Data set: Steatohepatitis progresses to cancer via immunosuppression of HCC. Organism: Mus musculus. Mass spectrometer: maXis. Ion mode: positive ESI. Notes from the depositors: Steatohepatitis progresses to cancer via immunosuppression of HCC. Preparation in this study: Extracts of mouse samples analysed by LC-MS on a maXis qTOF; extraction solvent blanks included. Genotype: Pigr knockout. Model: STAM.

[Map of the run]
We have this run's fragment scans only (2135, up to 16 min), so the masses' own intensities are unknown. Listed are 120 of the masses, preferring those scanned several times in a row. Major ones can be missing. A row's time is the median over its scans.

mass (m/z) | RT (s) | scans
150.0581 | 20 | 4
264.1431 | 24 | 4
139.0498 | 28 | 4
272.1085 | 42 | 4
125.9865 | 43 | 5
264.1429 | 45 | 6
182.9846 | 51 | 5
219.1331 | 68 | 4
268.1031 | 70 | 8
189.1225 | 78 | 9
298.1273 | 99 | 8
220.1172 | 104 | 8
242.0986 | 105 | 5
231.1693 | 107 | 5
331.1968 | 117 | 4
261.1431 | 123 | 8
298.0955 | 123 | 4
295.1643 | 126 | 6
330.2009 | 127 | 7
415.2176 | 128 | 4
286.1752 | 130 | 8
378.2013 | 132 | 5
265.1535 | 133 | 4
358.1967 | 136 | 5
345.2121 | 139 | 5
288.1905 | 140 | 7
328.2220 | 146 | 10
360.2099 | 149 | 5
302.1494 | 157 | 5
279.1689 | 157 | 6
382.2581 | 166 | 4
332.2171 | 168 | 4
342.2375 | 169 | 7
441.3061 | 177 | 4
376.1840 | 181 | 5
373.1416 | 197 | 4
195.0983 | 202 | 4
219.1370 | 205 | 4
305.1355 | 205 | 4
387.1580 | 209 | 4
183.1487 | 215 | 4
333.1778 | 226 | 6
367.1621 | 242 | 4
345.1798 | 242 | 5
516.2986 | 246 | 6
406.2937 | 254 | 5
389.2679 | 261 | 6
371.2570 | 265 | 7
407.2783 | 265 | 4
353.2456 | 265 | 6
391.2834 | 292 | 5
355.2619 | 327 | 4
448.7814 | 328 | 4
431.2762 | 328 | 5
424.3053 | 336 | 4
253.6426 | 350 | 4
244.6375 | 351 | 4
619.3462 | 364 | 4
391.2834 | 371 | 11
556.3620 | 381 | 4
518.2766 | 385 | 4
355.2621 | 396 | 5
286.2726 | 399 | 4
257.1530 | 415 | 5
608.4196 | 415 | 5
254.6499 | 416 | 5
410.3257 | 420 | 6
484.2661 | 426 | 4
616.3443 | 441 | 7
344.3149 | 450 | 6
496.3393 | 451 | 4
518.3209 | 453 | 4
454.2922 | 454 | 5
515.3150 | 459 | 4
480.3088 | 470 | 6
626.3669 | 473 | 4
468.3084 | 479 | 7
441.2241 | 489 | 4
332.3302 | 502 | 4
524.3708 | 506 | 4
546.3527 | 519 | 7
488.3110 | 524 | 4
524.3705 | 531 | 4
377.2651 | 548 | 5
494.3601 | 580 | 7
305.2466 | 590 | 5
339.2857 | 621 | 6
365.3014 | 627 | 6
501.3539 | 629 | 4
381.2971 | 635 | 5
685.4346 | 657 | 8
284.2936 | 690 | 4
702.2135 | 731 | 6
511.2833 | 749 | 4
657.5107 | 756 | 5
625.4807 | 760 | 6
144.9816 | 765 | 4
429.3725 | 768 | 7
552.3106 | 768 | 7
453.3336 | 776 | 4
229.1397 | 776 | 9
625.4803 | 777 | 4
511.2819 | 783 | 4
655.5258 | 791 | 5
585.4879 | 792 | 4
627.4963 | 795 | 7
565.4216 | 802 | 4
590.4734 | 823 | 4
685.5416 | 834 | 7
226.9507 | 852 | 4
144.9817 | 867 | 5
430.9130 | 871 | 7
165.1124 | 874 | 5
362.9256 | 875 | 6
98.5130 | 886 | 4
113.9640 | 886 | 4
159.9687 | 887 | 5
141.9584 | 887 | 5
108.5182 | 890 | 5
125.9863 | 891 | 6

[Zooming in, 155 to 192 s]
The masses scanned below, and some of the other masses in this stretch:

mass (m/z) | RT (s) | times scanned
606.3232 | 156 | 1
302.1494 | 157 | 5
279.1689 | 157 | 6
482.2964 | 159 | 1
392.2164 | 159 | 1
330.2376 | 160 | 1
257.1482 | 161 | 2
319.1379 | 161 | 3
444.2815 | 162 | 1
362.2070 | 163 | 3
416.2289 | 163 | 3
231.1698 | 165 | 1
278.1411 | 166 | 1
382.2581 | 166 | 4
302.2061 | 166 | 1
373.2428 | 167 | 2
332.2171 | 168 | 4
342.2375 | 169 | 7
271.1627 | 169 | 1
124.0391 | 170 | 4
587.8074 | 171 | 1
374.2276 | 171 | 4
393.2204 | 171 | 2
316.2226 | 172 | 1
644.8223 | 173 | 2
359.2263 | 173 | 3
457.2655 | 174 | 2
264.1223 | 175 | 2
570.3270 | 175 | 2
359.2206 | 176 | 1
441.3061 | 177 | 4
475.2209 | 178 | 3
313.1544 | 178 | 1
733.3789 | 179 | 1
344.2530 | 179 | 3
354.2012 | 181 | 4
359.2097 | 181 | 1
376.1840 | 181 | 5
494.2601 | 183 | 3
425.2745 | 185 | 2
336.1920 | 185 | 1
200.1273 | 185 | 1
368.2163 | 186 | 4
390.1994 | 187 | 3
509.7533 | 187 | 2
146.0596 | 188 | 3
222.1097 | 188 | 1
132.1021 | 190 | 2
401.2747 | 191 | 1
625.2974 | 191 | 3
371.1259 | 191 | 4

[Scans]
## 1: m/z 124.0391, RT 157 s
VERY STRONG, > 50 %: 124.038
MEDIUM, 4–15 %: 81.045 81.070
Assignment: Ion formula probably C6H6NO2+. This scan alone may not settle the call.

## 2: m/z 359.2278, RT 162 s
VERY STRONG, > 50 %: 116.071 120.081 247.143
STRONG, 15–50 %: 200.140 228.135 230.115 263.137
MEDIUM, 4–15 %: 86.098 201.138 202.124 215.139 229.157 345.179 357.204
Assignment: Ion formula probably C16H31N4O5+. (p = 0.59).
Assigned peaks:
- 228.135: C10H18N3O3+
- 215.139: C10H19N2O3+
- 202.124: C13H16NO+
- 201.138: C13H17N2+
- 200.140: C9H18N3O2+
- 120.081: C8H10N+
- 116.071: C5H10NO2+

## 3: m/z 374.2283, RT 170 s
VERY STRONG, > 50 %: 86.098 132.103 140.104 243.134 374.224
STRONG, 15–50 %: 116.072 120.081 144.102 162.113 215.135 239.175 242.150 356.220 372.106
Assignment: Precursor loses H2O to 356.220. Low-mass fragments fit 120.081 C8H10N+, 116.072 C5H10NO2+.

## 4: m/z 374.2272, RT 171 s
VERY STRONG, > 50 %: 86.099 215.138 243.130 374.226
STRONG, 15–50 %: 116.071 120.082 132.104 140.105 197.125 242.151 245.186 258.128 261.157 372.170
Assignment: Precursor loses C5H7NO3 to 245.186. Low-mass fragments fit 120.082 C8H10N+, 116.071 C5H10NO2+.

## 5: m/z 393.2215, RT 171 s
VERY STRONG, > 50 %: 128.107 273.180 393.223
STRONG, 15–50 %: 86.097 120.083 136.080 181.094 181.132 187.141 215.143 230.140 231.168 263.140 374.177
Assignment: Precursor loses C6H10O5 to 231.168. Low-mass fragments fit 86.097 C5H12N+.

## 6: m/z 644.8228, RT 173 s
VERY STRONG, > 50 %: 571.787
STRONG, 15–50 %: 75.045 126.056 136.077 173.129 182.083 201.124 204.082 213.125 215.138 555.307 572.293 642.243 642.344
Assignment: Low-mass fragments fit 126.056 C6H8NO2+, 75.045 C3H7O2+.

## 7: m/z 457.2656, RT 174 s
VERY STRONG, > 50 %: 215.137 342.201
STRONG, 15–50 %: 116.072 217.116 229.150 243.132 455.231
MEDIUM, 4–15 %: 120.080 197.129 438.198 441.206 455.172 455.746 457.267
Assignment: Ion formula probably C21H37N4O7+. This scan alone may not settle the call.

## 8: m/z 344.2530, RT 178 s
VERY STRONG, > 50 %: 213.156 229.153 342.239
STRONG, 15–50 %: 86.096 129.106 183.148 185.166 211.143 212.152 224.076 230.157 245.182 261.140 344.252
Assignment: Ion formula C17H34N3O4+; adduct and structure open. This scan alone may not settle the call.

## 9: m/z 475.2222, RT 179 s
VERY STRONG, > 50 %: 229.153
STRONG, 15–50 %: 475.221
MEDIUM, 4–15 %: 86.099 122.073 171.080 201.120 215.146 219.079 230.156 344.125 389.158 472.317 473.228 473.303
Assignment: Ion formula C20H35N4O7S+; adduct and structure open. This scan alone may not settle the call.

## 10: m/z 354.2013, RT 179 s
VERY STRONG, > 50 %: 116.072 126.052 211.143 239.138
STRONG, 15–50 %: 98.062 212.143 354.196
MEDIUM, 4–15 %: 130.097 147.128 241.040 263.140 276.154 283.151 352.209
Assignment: Ion C17H28N3O5+, likely [M+H]+ of C17H27N3O5; structure open. This scan alone may not settle the call. (p = 0.75).
Structure candidates for C17H27N3O5 [M+H]+, most likely first:
- 6% CC=C(NC(C)=O)C(=O)NC(C(=O)N1CCCC1C(=O)O)C(C)CC (in silico)
- 4% CC=C(NC(C)=O)C(=O)NC(CC(C)C)C(=O)N1CCCC1C(=O)O (in silico)
- 90% something else
Assigned peaks:
- 283.151: C13H21N3O4+•
- 276.154: C11H22N3O5+ loss of C6H6
- 263.140: C14H19N2O3+ loss of C3H9NO2
- 239.138: C12H19N2O3+
- 212.143: C15H18N+
- 211.143: C11H19N2O2+
- 130.097: C5H12N3O+
- 116.072: C5H10NO2+

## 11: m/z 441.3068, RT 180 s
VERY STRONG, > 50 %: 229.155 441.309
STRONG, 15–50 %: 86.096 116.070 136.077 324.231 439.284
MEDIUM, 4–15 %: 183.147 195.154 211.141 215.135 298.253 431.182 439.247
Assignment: Ion formula probably C22H41N4O5+. This scan alone may not settle the call. (p = 0.84).
Assigned peaks:
- 441.309: precursor
- 298.253: C21H32N+
- 229.155: C11H21N2O3+
- 211.141: C6H19N4O4+
- 116.070: C5H10NO2+
- 86.096: C5H12N+

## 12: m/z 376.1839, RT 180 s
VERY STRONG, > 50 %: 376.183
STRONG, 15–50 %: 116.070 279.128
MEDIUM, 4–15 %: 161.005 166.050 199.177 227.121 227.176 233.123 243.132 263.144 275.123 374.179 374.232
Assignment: Appears at about the same time as scan 10, and the two masses fit one molecule, C17H27N3O5, as [M+H]+ there and [M+Na]+ here. The ion is then C17H27N3NaO5+.

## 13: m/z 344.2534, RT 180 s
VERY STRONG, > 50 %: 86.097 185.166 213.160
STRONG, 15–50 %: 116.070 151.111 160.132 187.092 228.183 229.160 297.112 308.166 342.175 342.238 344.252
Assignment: Ion formula probably C17H34N3O4+. This scan alone may not settle the call.

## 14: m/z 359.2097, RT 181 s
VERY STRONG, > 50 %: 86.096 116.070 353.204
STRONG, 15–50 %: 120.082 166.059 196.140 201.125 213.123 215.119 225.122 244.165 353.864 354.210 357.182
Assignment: Low-mass fragments fit 116.070 C5H10NO2+, 86.096 C5H12N+.

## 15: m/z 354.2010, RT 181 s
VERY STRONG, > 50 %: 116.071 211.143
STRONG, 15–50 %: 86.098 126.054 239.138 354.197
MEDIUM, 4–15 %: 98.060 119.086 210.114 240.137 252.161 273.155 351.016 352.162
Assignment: Ion C17H28N3O5+, likely [M+H]+ of C17H27N3O5; structure open. This scan alone may not settle the call. (p = 0.74).
Structure candidates for C17H27N3O5 [M+H]+, most likely first:
- 6% CC=C(NC(C)=O)C(=O)NC(C(=O)N1CCCC1C(=O)O)C(C)CC (in silico)
- 4% CC=C(NC(C)=O)C(=O)NC(CC(C)C)C(=O)N1CCCC1C(=O)O (in silico)
- 90% something else
Assigned peaks:
- 252.161: C14H22NO3+
- 240.137: C16H18NO+
- 239.138: C12H19N2O3+
- 211.143: C11H19N2O2+
- 210.114: C11H16NO3+
- 126.054: C6H8NO2+
- 119.086: C9H11+
- 116.071: C5H10NO2+
- 98.060: C5H8NO+

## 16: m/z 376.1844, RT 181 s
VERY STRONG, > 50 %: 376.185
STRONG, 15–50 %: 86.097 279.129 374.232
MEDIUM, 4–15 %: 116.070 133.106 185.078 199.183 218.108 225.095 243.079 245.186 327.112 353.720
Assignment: Comes out with scan 10, and the two masses fit one molecule, C17H27N3O5, as [M+H]+ there and [M+Na]+ here. Without that clue: Low-mass fragments fit 116.070 C5H10NO2+, 86.097 C5H12N+.

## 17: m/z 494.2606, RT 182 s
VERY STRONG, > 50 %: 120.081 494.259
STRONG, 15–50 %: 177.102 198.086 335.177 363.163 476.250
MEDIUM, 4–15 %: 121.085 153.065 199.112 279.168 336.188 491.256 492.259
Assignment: Ion C23H36N5O7+, likely [M+H]+ of C23H35N5O7; structure open. (p = 0.77).
Assigned peaks:
- 494.259: precursor
- 476.250: C23H34N5O6+ loss of H2O
- 336.188: C12H26N5O6+
- 335.177: C21H23N2O2+
- 199.112: C14H15O+
- 177.102: C10H13N2O+
- 153.065: C5H7N5O+•
- 120.081: C8H10N+

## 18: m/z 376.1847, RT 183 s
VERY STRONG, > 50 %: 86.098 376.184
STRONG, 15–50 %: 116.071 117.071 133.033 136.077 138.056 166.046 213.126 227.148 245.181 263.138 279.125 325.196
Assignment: Appears at about the same time as scan 10, and the two masses fit one molecule, C17H27N3O5, as [M+H]+ there and [M+Na]+ here. That would make the ion C17H27N3NaO5+.

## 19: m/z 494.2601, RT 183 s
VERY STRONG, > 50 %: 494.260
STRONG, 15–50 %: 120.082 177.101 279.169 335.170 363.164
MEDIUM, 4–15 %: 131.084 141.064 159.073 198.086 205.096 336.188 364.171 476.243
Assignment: Ion C23H36N5O7+, likely [M+H]+ of C23H35N5O7; structure open. (p = 0.77). Likely class: Polypeptides.
Assigned peaks:
- 494.260: precursor
- 336.188: C12H26N5O6+
- 198.086: C8H12N3O3+
- 120.082: C8H10N+

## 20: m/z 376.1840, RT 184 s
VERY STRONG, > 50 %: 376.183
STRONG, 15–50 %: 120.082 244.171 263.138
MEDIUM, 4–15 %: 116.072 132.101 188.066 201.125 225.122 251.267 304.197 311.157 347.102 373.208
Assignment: Comes out with scan 10, and the two masses fit one molecule, C17H27N3O5, as [M+H]+ there and [M+Na]+ here. From this scan alone: Low-mass fragments fit 120.082 C8H10N+, 116.072 C5H10NO2+.

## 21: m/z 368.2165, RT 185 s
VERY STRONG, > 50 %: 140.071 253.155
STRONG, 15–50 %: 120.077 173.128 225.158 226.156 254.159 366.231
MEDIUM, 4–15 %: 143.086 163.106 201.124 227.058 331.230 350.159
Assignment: Ion formula probably C18H30N3O5+. (p = 0.66).
Assigned peaks:
- 253.155: C13H21N2O3+
- 226.156: C11H20N3O2+
- 225.158: C12H21N2O2+
- 201.124: C9H17N2O3+
- 173.128: C8H17N2O2+
- 143.086: C11H11+
- 140.071: C7H10NO2+
- 120.077: C3H10N3O2+

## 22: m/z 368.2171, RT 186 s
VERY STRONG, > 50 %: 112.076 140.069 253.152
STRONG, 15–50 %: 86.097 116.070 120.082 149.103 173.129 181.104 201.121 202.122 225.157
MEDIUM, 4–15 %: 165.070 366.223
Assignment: Ion C18H30N3O5+, likely [M+H]+ of C18H29N3O5; structure open.

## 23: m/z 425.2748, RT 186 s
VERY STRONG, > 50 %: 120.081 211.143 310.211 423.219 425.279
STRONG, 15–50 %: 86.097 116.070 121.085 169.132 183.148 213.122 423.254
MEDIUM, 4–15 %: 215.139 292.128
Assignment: Ion C21H37N4O5+, likely [M+H]+ of C21H36N4O5; structure open. This scan alone may not settle the call. (p = 0.93).
Structure candidates for C21H36N4O5 [M+H]+, most likely first:
- 6% CC(C)CC(N)C(=O)N1CCCC1C(=O)NC(C(=O)N1CCCC1C(=O)O)C(C)C (in silico)
- 4% CCC(C)C(N)C(=O)N1CCCC1C(=O)NC(C(=O)N1CCCC1C(=O)O)C(C)C (in silico)
- 90% something else
Assigned peaks:
- 425.279: precursor
- 215.139: C10H19N2O3+
- 211.143: C11H19N2O2+
- 120.081: C8H10N+
- 116.070: C5H10NO2+
- 86.097: C5H12N+

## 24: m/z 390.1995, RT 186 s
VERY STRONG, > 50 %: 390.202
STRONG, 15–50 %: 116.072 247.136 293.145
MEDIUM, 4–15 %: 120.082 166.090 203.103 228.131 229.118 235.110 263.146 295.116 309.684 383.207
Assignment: Comes out with scan 22, and together they fit one molecule, C18H29N3O5, as [M+H]+ there and [M+Na]+ here. Going by this scan only: Low-mass fragments fit 120.082 C8H10N+, 116.072 C5H10NO2+.

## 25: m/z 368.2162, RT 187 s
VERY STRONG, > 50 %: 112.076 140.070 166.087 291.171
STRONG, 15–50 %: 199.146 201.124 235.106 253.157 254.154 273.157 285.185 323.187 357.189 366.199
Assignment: Ion formula probably C18H30N3O5+. This scan alone may not settle the call. (p = 0.71).
Assigned peaks:
- 291.171: C16H23N2O3+ loss of C2H7NO2
- 285.185: C17H23N3O+•
- 254.154: C17H20NO+
- 253.157: C13H21N2O3+
- 235.106: C12H15N2O3+
- 201.124: C9H17N2O3+
- 166.087: C9H12NO2+
- 140.070: C7H10NO2+
- 112.076: C6H10NO+

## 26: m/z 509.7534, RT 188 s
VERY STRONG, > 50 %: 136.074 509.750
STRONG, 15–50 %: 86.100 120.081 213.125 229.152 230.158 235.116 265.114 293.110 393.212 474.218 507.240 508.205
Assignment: Low-mass fragments fit 120.081 C8H10N+.

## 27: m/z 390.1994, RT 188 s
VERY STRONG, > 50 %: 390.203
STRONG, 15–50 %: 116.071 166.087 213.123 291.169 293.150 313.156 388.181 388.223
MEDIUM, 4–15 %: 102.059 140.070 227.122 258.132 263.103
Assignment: Comes out with scan 22, and together they fit one molecule, C18H29N3O5, as [M+H]+ there and [M+Na]+ here. Without that clue: Low-mass fragments fit 116.071 C5H10NO2+.

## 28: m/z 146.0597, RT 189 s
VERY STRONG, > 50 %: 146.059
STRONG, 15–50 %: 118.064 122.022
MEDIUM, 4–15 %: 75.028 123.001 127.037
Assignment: Ion formula C9H8NO+; adduct and structure open. This scan alone may not settle the call.

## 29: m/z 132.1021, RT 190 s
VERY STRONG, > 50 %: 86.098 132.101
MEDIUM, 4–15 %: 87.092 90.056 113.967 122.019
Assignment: Ion formula C6H14NO2+; adduct and structure open. This scan alone may not settle the call.

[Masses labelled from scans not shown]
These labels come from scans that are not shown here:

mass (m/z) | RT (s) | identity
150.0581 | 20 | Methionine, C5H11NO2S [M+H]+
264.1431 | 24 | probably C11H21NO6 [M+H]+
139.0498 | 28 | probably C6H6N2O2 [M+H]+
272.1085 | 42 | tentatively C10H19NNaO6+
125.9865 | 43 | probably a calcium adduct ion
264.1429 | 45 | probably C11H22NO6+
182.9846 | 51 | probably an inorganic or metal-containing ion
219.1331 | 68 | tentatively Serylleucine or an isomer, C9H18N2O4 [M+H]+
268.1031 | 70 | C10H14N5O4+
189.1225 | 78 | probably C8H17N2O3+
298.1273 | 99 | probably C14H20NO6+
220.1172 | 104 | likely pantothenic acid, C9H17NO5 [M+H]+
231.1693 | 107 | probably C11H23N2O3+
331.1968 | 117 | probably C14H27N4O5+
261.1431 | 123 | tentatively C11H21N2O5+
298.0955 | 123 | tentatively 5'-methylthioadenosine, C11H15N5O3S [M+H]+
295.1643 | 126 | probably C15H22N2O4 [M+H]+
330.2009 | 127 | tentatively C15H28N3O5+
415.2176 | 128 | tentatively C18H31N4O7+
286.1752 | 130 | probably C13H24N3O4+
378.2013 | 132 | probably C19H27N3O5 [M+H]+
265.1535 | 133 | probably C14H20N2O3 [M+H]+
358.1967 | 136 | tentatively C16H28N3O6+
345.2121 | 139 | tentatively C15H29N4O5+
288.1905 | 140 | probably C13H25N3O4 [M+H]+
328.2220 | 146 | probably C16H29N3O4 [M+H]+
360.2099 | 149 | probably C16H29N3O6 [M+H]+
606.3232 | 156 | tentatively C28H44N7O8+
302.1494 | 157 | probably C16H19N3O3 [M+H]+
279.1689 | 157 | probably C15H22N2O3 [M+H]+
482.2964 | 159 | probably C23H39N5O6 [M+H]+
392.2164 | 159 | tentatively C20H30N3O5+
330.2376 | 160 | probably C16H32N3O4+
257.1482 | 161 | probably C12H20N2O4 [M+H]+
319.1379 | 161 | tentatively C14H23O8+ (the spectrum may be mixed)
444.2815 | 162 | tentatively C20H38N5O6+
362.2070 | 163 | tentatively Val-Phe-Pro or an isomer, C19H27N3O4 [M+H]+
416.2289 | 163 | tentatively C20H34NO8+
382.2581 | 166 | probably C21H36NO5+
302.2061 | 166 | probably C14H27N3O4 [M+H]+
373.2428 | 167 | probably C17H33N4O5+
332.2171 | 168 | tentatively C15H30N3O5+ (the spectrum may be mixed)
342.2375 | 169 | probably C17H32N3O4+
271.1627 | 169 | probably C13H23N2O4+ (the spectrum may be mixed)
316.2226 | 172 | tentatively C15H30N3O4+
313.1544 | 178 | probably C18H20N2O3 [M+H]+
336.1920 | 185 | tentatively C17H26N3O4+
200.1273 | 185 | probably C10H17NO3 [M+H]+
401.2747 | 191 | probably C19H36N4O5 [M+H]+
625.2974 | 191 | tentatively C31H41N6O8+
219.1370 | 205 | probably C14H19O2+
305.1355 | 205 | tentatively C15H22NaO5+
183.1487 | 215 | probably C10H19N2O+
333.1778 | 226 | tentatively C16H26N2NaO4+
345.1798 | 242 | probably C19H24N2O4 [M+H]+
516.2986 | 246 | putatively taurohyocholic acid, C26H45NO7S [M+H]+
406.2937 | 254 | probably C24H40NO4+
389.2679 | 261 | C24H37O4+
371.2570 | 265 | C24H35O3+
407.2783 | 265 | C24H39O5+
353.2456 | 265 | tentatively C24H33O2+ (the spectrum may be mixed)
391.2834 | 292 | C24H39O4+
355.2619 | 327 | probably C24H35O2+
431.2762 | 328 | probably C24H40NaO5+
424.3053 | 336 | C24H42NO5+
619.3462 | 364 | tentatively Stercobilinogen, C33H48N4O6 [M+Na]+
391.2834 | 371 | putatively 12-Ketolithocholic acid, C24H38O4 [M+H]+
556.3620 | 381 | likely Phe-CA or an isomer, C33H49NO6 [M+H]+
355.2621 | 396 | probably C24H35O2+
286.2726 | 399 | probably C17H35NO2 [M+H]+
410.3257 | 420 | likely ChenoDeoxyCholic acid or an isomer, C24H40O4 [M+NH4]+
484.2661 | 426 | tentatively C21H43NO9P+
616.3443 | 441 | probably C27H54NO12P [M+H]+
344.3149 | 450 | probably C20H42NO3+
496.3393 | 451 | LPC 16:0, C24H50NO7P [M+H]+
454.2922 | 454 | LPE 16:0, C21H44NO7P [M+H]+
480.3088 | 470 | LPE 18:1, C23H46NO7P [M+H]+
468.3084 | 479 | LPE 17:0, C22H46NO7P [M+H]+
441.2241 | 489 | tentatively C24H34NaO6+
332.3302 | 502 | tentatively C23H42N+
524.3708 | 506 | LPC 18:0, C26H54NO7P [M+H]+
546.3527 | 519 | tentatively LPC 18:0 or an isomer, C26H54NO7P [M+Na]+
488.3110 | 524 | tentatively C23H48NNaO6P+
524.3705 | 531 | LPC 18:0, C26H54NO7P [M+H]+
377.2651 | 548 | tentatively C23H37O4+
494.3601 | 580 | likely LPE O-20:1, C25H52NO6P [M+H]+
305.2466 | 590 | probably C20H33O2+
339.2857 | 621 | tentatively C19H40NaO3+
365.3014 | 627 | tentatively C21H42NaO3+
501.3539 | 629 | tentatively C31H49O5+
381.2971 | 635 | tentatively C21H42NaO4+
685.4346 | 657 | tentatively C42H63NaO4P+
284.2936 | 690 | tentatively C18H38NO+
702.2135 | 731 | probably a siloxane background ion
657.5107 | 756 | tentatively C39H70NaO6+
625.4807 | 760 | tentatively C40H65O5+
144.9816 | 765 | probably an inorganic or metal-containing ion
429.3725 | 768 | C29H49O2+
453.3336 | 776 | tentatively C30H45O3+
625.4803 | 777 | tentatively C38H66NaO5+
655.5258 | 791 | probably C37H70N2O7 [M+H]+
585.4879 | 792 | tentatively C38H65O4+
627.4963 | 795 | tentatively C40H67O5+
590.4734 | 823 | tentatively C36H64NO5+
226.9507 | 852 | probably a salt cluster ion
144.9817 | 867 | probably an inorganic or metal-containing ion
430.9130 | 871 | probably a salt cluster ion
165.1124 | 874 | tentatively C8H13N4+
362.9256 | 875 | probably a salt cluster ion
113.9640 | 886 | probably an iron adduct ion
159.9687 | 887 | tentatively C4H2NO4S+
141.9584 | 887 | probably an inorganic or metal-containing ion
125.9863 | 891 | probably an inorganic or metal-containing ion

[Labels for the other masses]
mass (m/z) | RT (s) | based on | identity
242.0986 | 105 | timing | probably [M+Na]+ of the molecule that gives 220.1172 (likely pantothenic acid)
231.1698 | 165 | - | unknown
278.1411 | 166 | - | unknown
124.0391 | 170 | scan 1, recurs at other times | tentatively C6H6NO2+ (perhaps background, or a peak's tail)
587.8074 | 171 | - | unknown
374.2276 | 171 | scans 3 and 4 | unknown
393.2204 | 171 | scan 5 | unknown
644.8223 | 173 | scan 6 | unknown
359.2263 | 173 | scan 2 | tentatively C16H31N4O5+
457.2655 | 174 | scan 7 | tentatively C21H37N4O7+
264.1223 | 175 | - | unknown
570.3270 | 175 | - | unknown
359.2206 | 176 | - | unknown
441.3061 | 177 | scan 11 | tentatively C22H41N4O5+
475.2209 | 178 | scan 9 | probably C20H35N4O7S+
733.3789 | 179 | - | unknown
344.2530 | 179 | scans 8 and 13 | probably C17H34N3O4+
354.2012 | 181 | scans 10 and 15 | probably C17H27N3O5 [M+H]+
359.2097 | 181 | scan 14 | unknown
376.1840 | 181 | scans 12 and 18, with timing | probably [M+Na]+ of the molecule that gives 354.2012 (C17H27N3O5)
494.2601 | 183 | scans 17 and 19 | probably C23H35N5O7 [M+H]+
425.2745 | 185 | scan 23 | probably C21H36N4O5 [M+H]+
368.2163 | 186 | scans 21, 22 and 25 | probably C18H29N3O5 [M+H]+
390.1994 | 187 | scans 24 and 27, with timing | probably [M+Na]+ of the molecule that gives 368.2163 (C18H29N3O5)
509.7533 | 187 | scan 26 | unknown
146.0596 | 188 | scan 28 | probably C9H8NO+
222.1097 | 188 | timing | probably [M+Na]+ of the molecule that gives 200.1273 (C10H17NO3)
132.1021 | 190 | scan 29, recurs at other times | probably C6H14NO2+ (perhaps background, or a peak's tail)
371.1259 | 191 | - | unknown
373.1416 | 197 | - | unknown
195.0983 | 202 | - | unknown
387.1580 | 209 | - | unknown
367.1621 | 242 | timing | probably [M+Na]+ of the molecule that gives 345.1798 (C19H24N2O4)
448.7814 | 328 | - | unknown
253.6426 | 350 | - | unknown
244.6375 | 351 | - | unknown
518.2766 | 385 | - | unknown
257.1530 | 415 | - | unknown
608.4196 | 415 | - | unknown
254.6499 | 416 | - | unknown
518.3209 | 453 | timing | probably [M+Na]+ of the molecule that gives 496.3393 (LPC 16:0)
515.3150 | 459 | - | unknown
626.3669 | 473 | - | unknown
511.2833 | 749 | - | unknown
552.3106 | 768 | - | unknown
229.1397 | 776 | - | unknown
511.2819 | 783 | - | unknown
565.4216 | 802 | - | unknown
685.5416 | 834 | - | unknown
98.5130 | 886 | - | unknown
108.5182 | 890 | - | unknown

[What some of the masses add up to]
- At 104 s, 2 masses probably come from one molecule, likely pantothenic acid (C9H17NO5): 220.1172 [M+H]+ and 242.0986 [M+Na]+.
- At 181 s, 2 masses probably come from one molecule, C17H27N3O5: 354.2012 [M+H]+ and 376.1840 [M+Na]+.
- At 185 s, 2 masses probably come from one molecule, C10H17NO3: 200.1273 [M+H]+ and 222.1097 [M+Na]+.
- At 186 s, 2 masses probably come from one molecule, C18H29N3O5: 368.2163 [M+H]+ and 390.1994 [M+Na]+.
- At 242 s, 2 masses probably come from one molecule, C19H24N2O4: 345.1798 [M+H]+ and 367.1621 [M+Na]+.
- At 451 s, 2 masses probably come from one molecule, LPC 16:0 (C24H50NO7P): 496.3393 [M+H]+ and 518.3209 [M+Na]+.